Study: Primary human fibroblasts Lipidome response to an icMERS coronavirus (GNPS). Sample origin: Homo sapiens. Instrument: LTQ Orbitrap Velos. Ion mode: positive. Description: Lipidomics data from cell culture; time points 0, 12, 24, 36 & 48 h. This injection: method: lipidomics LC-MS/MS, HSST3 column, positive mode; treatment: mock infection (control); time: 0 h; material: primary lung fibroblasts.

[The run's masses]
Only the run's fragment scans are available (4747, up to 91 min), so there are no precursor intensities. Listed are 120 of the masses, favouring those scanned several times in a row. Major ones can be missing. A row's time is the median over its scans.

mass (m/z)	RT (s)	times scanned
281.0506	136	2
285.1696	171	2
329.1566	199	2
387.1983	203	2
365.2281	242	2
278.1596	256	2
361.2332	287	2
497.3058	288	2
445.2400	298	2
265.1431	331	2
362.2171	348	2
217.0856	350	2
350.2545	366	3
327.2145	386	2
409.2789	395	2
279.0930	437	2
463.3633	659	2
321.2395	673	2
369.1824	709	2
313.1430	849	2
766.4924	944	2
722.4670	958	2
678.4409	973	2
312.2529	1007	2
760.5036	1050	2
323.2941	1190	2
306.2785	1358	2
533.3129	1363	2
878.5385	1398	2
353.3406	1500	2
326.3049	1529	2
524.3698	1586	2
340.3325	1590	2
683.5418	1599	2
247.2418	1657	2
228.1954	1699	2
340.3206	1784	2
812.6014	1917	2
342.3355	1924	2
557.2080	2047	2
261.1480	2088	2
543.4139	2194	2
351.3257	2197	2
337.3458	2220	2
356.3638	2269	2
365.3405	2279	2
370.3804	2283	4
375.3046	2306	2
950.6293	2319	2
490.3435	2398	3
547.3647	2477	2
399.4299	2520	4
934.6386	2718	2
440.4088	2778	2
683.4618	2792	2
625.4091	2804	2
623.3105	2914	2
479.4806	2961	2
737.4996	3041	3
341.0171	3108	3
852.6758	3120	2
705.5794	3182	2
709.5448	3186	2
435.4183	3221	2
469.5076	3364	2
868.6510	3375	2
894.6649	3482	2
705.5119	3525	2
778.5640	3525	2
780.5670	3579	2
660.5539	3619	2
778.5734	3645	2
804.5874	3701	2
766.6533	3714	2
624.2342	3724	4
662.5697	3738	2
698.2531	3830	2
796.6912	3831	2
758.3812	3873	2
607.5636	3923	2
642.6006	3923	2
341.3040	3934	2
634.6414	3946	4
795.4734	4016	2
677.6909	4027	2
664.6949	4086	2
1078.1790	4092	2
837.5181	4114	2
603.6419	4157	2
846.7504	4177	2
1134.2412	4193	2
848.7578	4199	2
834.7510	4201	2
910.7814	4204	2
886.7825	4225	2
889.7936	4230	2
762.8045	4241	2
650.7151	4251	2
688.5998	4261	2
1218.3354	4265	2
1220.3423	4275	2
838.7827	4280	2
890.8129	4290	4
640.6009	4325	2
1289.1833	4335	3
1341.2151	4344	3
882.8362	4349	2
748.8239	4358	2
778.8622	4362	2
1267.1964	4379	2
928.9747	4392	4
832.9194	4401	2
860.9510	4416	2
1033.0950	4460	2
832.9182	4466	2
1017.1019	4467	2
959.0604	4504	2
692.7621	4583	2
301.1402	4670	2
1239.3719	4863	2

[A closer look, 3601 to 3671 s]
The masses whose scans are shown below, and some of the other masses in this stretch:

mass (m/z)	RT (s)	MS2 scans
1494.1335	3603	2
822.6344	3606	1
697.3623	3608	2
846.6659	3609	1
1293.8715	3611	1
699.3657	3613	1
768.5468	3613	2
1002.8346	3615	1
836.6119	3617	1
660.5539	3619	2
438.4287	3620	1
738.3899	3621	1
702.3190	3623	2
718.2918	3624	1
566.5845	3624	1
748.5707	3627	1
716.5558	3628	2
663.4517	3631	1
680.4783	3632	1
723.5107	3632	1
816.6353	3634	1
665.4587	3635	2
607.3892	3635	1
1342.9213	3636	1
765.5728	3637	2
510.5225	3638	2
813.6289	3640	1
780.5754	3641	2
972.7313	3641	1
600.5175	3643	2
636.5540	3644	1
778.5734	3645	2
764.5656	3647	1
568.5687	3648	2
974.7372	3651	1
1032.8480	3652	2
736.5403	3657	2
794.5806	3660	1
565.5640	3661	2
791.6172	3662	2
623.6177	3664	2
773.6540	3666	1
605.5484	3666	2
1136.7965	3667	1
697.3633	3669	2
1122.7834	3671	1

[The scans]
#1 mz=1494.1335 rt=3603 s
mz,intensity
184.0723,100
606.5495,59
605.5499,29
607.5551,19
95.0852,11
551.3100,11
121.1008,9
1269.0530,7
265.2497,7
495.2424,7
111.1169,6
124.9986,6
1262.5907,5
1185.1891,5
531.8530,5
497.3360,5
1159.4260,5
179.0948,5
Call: Fragments with one fitting formula: 121.1008 C9H13+, 111.1169 C8H15+, 95.0852 C7H11+.

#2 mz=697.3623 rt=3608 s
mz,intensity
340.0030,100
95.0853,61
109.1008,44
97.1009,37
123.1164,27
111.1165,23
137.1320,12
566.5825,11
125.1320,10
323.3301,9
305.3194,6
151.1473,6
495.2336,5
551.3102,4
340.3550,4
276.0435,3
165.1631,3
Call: Fragments with one fitting formula: 151.1473 C11H19+, 137.1320 C10H17+, 125.1320 C9H17+, 123.1164 C9H15+, 111.1165 C8H15+, 109.1008 C8H13+, 97.1009 C7H13+, 95.0853 C7H11+.

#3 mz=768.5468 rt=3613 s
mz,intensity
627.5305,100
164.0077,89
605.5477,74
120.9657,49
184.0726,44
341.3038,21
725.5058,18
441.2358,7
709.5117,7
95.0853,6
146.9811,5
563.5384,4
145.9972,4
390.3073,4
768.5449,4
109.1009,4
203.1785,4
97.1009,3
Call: Mass differences fit C2H8NO4P to 627.5305. Fragments with one fitting formula: 95.0853 C7H11+.

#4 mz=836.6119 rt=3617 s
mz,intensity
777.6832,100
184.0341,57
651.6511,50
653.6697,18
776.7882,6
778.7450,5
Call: Ion formula probably C46H88NNaO8P+. This ion alone may not settle the call. (p = 0.59)

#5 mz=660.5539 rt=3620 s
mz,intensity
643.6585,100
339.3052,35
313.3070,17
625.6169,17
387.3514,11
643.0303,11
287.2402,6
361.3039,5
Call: Ion formula C41H74NO5+; adduct and structure open. A better scan would help confirm this. Some main peaks are unassigned, so the spectrum may be mixed.

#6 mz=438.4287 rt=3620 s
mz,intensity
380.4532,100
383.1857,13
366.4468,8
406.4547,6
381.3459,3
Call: Ion formula probably C28H56NO2+. A better scan would help confirm this. Some main peaks are unassigned, so the spectrum may be mixed.

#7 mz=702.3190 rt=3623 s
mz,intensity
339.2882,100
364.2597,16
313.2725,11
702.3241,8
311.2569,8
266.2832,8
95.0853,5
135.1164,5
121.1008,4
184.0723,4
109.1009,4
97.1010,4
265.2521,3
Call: Fragments with one fitting formula: 95.0853 C7H11+. Formula candidates: C29H52NO18+, score 0.11.

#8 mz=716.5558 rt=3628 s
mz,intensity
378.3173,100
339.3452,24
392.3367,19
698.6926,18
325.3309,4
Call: C40H79NO7P+; most likely C40H78NO7P as [M+H]+. No structure assigned. (p = 0.93). Likely class: Glycerophospholipids. A better scan would help confirm this.
Peak assignments:
  378.3173 = C27H40N+

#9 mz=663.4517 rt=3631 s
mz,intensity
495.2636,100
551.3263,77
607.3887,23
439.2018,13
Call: Likely Tris(2,4-di-tert-butylphenyl)phosphate, CC(C)(C)c1ccc(OP(=O)(Oc2ccc(C(C)(C)C)cc2C(C)(C)C)Oc2ccc(C(C)(C)C)cc2C(C)(C)C)c(C(C)(C)C)c1 or a close isomer (C42H63O4P, [M+H]+). (p = 0.75).
Candidates for C42H63O4P [M+H]+, with the chance of each:
  Tris(2,4-di-tert-butylphenyl)phosphate, CC(C)(C)c1ccc(OP(=O)(Oc2ccc(C(C)(C)C)cc2C(C)(C)C)Oc2ccc(C(C)(C)C)cc2C(C)(C)C)c(C(C)(C)C)c1 0.40
  tris(3,5-ditert-butylphenyl) phosphate, CC(C)(C)c1cc(OP(=O)(Oc2cc(C(C)(C)C)cc(C(C)(C)C)c2)Oc2cc(C(C)(C)C)cc(C(C)(C)C)c2)cc(C(C)(C)C)c1 0.04
  none of these 0.56
Peak assignments:
  439.2018 = C26H32O4P+
  495.2636 = C30H40O4P+
  551.3263 = C34H48O4P+
  607.3887 = C38H56O4P+

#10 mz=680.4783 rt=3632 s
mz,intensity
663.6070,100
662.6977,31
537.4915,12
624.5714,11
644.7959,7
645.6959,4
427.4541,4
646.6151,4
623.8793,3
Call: Ion formula C42H67NO4P+; adduct and structure open. This ion alone may not settle the call. Some main peaks are unassigned, so the spectrum may be mixed.

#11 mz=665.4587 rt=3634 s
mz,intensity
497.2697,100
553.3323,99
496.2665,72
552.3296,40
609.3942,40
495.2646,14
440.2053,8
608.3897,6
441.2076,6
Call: Ion formula probably C42H64O4P+. The selected precursor is its M+2 isotope peak.

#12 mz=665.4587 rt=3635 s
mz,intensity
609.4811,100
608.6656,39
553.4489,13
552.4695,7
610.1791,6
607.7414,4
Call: Ion formula C42H64O4P+; adduct and structure open. The selected precursor is its M+2 isotope peak.

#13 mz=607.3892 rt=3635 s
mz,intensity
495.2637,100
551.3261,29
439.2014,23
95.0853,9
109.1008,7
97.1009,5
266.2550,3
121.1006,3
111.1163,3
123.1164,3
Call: C38H56O4P+; most likely C38H55O4P as [M+H]+. No structure assigned. (p = 0.81).
Candidates for C38H55O4P [M+H]+, with the chance of each:
  CC(C)(C)c1ccc(OP(=O)(Oc2ccc(C(C)(C)C)cc2C(C)(C)C)Oc2ccc(C(C)(C)C)cc2C(C)(C)C)cc1 (in silico) 0.15
  (2-tert-butylphenyl) bis(2,4-ditert-butylphenyl) phosphate, CC(C)(C)c1ccc(OP(=O)(Oc2ccccc2C(C)(C)C)Oc2ccc(C(C)(C)C)cc2C(C)(C)C)c(C(C)(C)C)c1 0.06
  none of these 0.79
Peak assignments:
  95.0853 = C7H11+
  97.1009 = C7H13+
  109.1008 = C8H13+
  439.2014 = C26H32O4P+
  495.2637 = C30H40O4P+
  551.3261 = C34H48O4P+

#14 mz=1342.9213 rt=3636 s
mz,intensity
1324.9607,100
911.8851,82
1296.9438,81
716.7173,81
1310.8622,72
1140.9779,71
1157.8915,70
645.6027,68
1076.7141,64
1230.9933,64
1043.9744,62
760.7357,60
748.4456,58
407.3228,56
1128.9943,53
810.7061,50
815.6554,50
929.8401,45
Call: Ion formula C84H130NO8P2+; adduct and structure open. This ion alone may not settle the call. Some main peaks are unassigned, so the spectrum may be mixed.

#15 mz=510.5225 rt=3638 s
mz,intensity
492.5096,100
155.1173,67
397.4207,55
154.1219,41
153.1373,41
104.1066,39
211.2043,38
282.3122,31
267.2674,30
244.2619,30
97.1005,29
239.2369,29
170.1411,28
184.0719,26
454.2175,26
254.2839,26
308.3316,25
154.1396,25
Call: C33H68NO2+; most likely C33H67NO2 as [M+H]+. No structure assigned. (p = 0.78).
Peak assignments:
  97.1005 = C7H13+
  104.1066 = C5H14NO+
  154.1219 = C9H16NO+
  211.2043 = C14H27O+
  239.2369 = C16H31O+
  244.2619 = C15H34NO+
  254.2839 = C17H36N+
  267.2674 = C18H35O+
  308.3316 = C21H42N+
  492.5096 = C33H66NO+

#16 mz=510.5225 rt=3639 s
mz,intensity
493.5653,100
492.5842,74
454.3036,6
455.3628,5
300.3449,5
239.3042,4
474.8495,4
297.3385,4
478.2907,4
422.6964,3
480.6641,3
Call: Ion formula probably C33H68NO2+.

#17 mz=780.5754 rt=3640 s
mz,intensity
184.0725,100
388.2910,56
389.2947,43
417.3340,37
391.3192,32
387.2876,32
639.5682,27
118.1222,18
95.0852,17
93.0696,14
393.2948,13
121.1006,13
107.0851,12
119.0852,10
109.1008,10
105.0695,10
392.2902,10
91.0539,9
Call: Fragments with one fitting formula: 121.1006 C9H13+, 119.0852 C9H11+, 118.1222 C6H16NO+, 109.1008 C8H13+, 107.0851 C8H11+, 105.0695 C8H9+, 95.0852 C7H11+, 93.0696 C7H9+, 91.0539 C7H7+.

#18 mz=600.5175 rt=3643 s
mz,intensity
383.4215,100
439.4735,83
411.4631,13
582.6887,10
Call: Ion formula C35H70NO6+; adduct and structure open. (p = 0.98). Likely class: Glycerolipids. A better scan would help confirm this.
Peak assignments:
  383.4215 = C26H55O+

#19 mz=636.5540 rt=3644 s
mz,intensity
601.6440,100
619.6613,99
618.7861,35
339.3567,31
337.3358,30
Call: Reads as inorganic or metal-containing ion. A better scan would help confirm this. (p = 0.77)

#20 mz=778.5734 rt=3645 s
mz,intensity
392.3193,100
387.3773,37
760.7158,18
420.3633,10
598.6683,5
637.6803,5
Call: Ion formula C45H81NO7P+; adduct and structure open. A better scan would help confirm this. (p = 0.98).
Peak assignments:
  420.3633 = C30H46N+

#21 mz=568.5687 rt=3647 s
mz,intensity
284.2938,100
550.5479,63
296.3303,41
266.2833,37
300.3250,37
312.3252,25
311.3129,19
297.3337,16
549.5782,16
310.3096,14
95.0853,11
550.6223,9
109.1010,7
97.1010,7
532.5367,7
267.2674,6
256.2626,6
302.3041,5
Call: Reads as inorganic or metal-containing ion. A better scan would help confirm this. (p = 0.75)

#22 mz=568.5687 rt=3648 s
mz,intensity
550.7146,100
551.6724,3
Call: Reads as inorganic or metal-containing ion. A better scan would help confirm this. (p = 0.75)

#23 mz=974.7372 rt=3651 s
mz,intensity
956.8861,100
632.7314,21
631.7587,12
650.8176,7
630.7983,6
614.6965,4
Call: Ion formula probably C54H102NO13+. The selected precursor is its M+2 isotope peak.

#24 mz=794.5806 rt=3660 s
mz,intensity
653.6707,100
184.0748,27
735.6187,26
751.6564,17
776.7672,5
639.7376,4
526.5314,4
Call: Ion formula probably C44H86KNO6P+. This ion alone may not settle the call. Some main peaks are unassigned, so the spectrum may be mixed.

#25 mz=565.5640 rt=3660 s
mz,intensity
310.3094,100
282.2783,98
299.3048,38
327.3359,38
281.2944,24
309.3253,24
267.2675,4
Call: [M+H]+ of C36H72N2O2; a weak lead is N-[2-(hexadecanoylamino)ethyl]octadecanamide, CCCCCCCCCCCCCCCCCC(=O)NCCNC(=O)CCCCCCCCCCCCCCC or something close to it. (p = 0.52). Likely class: Fatty Acyls.
Candidates for C36H72N2O2 [M+H]+, with the chance of each:
  N-[2-(hexadecanoylamino)ethyl]octadecanamide, CCCCCCCCCCCCCCCCCC(=O)NCCNC(=O)CCCCCCCCCCCCCCC 0.43
  none of these 0.57
Peak assignments:
  267.2675 = C18H35O+
  281.2944 = C18H37N2+
  282.2783 = C18H36NO+
  299.3048 = C18H39N2O+
  309.3253 = C20H41N2+
  310.3094 = C20H40NO+
  327.3359 = C20H43N2O+

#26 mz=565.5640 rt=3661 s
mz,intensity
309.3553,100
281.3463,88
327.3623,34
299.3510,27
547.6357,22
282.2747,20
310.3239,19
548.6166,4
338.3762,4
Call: Ion formula C36H73N2O2+; adduct and structure open. A better scan would help confirm this. Some main peaks are unassigned, so the spectrum may be mixed.

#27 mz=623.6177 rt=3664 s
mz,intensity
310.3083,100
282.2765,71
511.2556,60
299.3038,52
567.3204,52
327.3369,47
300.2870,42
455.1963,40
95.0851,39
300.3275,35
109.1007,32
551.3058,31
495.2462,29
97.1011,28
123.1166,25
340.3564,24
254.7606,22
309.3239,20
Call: Reads as inorganic or metal-containing ion. A better scan would help confirm this. (p = 0.78)

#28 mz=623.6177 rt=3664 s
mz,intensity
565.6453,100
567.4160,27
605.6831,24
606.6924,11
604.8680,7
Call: Reads as inorganic or metal-containing ion. A better scan would help confirm this. (p = 0.78)

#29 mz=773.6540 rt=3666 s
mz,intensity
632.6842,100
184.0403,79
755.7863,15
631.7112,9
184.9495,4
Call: Ion formula probably C44H90N2O6P+. A better scan would help confirm this.

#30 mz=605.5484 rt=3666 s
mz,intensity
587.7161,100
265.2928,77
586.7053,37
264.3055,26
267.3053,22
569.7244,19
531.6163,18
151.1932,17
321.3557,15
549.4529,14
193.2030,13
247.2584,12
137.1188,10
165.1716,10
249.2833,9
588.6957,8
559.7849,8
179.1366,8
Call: Ion formula probably C39H73O4+.

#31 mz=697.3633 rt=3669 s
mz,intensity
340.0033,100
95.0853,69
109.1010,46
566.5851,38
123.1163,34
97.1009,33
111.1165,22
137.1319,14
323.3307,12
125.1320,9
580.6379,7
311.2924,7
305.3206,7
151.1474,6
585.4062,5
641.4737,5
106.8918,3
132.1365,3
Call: Fragments with one fitting formula: 151.1474 C11H19+, 137.1319 C10H17+, 125.1320 C9H17+, 123.1163 C9H15+, 111.1165 C8H15+, 109.1010 C8H13+, 97.1009 C7H13+, 95.0853 C7H11+.

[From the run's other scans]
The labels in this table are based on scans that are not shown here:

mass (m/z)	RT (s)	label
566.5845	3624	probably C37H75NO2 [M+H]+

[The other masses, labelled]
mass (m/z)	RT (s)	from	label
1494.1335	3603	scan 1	not assigned
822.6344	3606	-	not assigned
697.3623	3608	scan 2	not assigned
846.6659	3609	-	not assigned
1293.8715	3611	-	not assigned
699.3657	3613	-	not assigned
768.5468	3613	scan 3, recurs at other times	not assigned (perhaps background, or a peak's tail)
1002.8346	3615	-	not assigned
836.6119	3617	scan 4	tentatively C46H88NNaO8P+
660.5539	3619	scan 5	probably C41H74NO5+ (the spectrum may be mixed)
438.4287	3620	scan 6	tentatively C28H56NO2+ (the spectrum may be mixed)
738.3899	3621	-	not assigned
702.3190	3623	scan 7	not assigned
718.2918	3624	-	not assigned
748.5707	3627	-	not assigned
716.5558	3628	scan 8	probably C40H78NO7P [M+H]+
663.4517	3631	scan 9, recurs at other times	likely Tris(2,4-di-tert-butylphenyl)phosphate or an isomer, C42H63O4P [M+H]+, usually a lab contaminant (perhaps background, or a peak's tail)
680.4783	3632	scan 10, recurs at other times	probably C42H67NO4P+ (the spectrum may be mixed) (perhaps background, or a peak's tail)
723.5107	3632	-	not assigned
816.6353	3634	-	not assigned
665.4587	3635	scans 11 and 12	perhaps an isotope peak of C42H64O4P+
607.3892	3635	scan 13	probably C38H55O4P [M+H]+
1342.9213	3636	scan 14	probably C84H130NO8P2+ (the spectrum may be mixed)
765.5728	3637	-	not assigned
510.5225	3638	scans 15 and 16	probably C33H67NO2 [M+H]+
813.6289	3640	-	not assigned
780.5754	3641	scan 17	not assigned
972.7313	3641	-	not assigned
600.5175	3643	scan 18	probably C35H70NO6+
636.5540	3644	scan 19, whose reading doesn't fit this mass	not assigned
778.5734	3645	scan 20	probably C45H81NO7P+
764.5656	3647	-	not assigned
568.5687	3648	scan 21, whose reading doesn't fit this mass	not assigned
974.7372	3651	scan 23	perhaps an isotope peak of C54H102NO13+
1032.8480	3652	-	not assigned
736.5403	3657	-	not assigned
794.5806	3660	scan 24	tentatively C44H86KNO6P+ (the spectrum may be mixed)
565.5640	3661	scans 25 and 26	tentatively N-[2-(hexadecanoylamino)ethyl]octadecanamide or an isomer, C36H72N2O2 [M+H]+, usually a lab contaminant
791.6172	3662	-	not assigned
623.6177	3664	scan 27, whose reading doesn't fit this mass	not assigned
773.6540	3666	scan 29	tentatively C44H90N2O6P+
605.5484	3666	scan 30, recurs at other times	tentatively C39H73O4+ (perhaps background, or a peak's tail)
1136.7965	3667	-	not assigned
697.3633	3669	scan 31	not assigned
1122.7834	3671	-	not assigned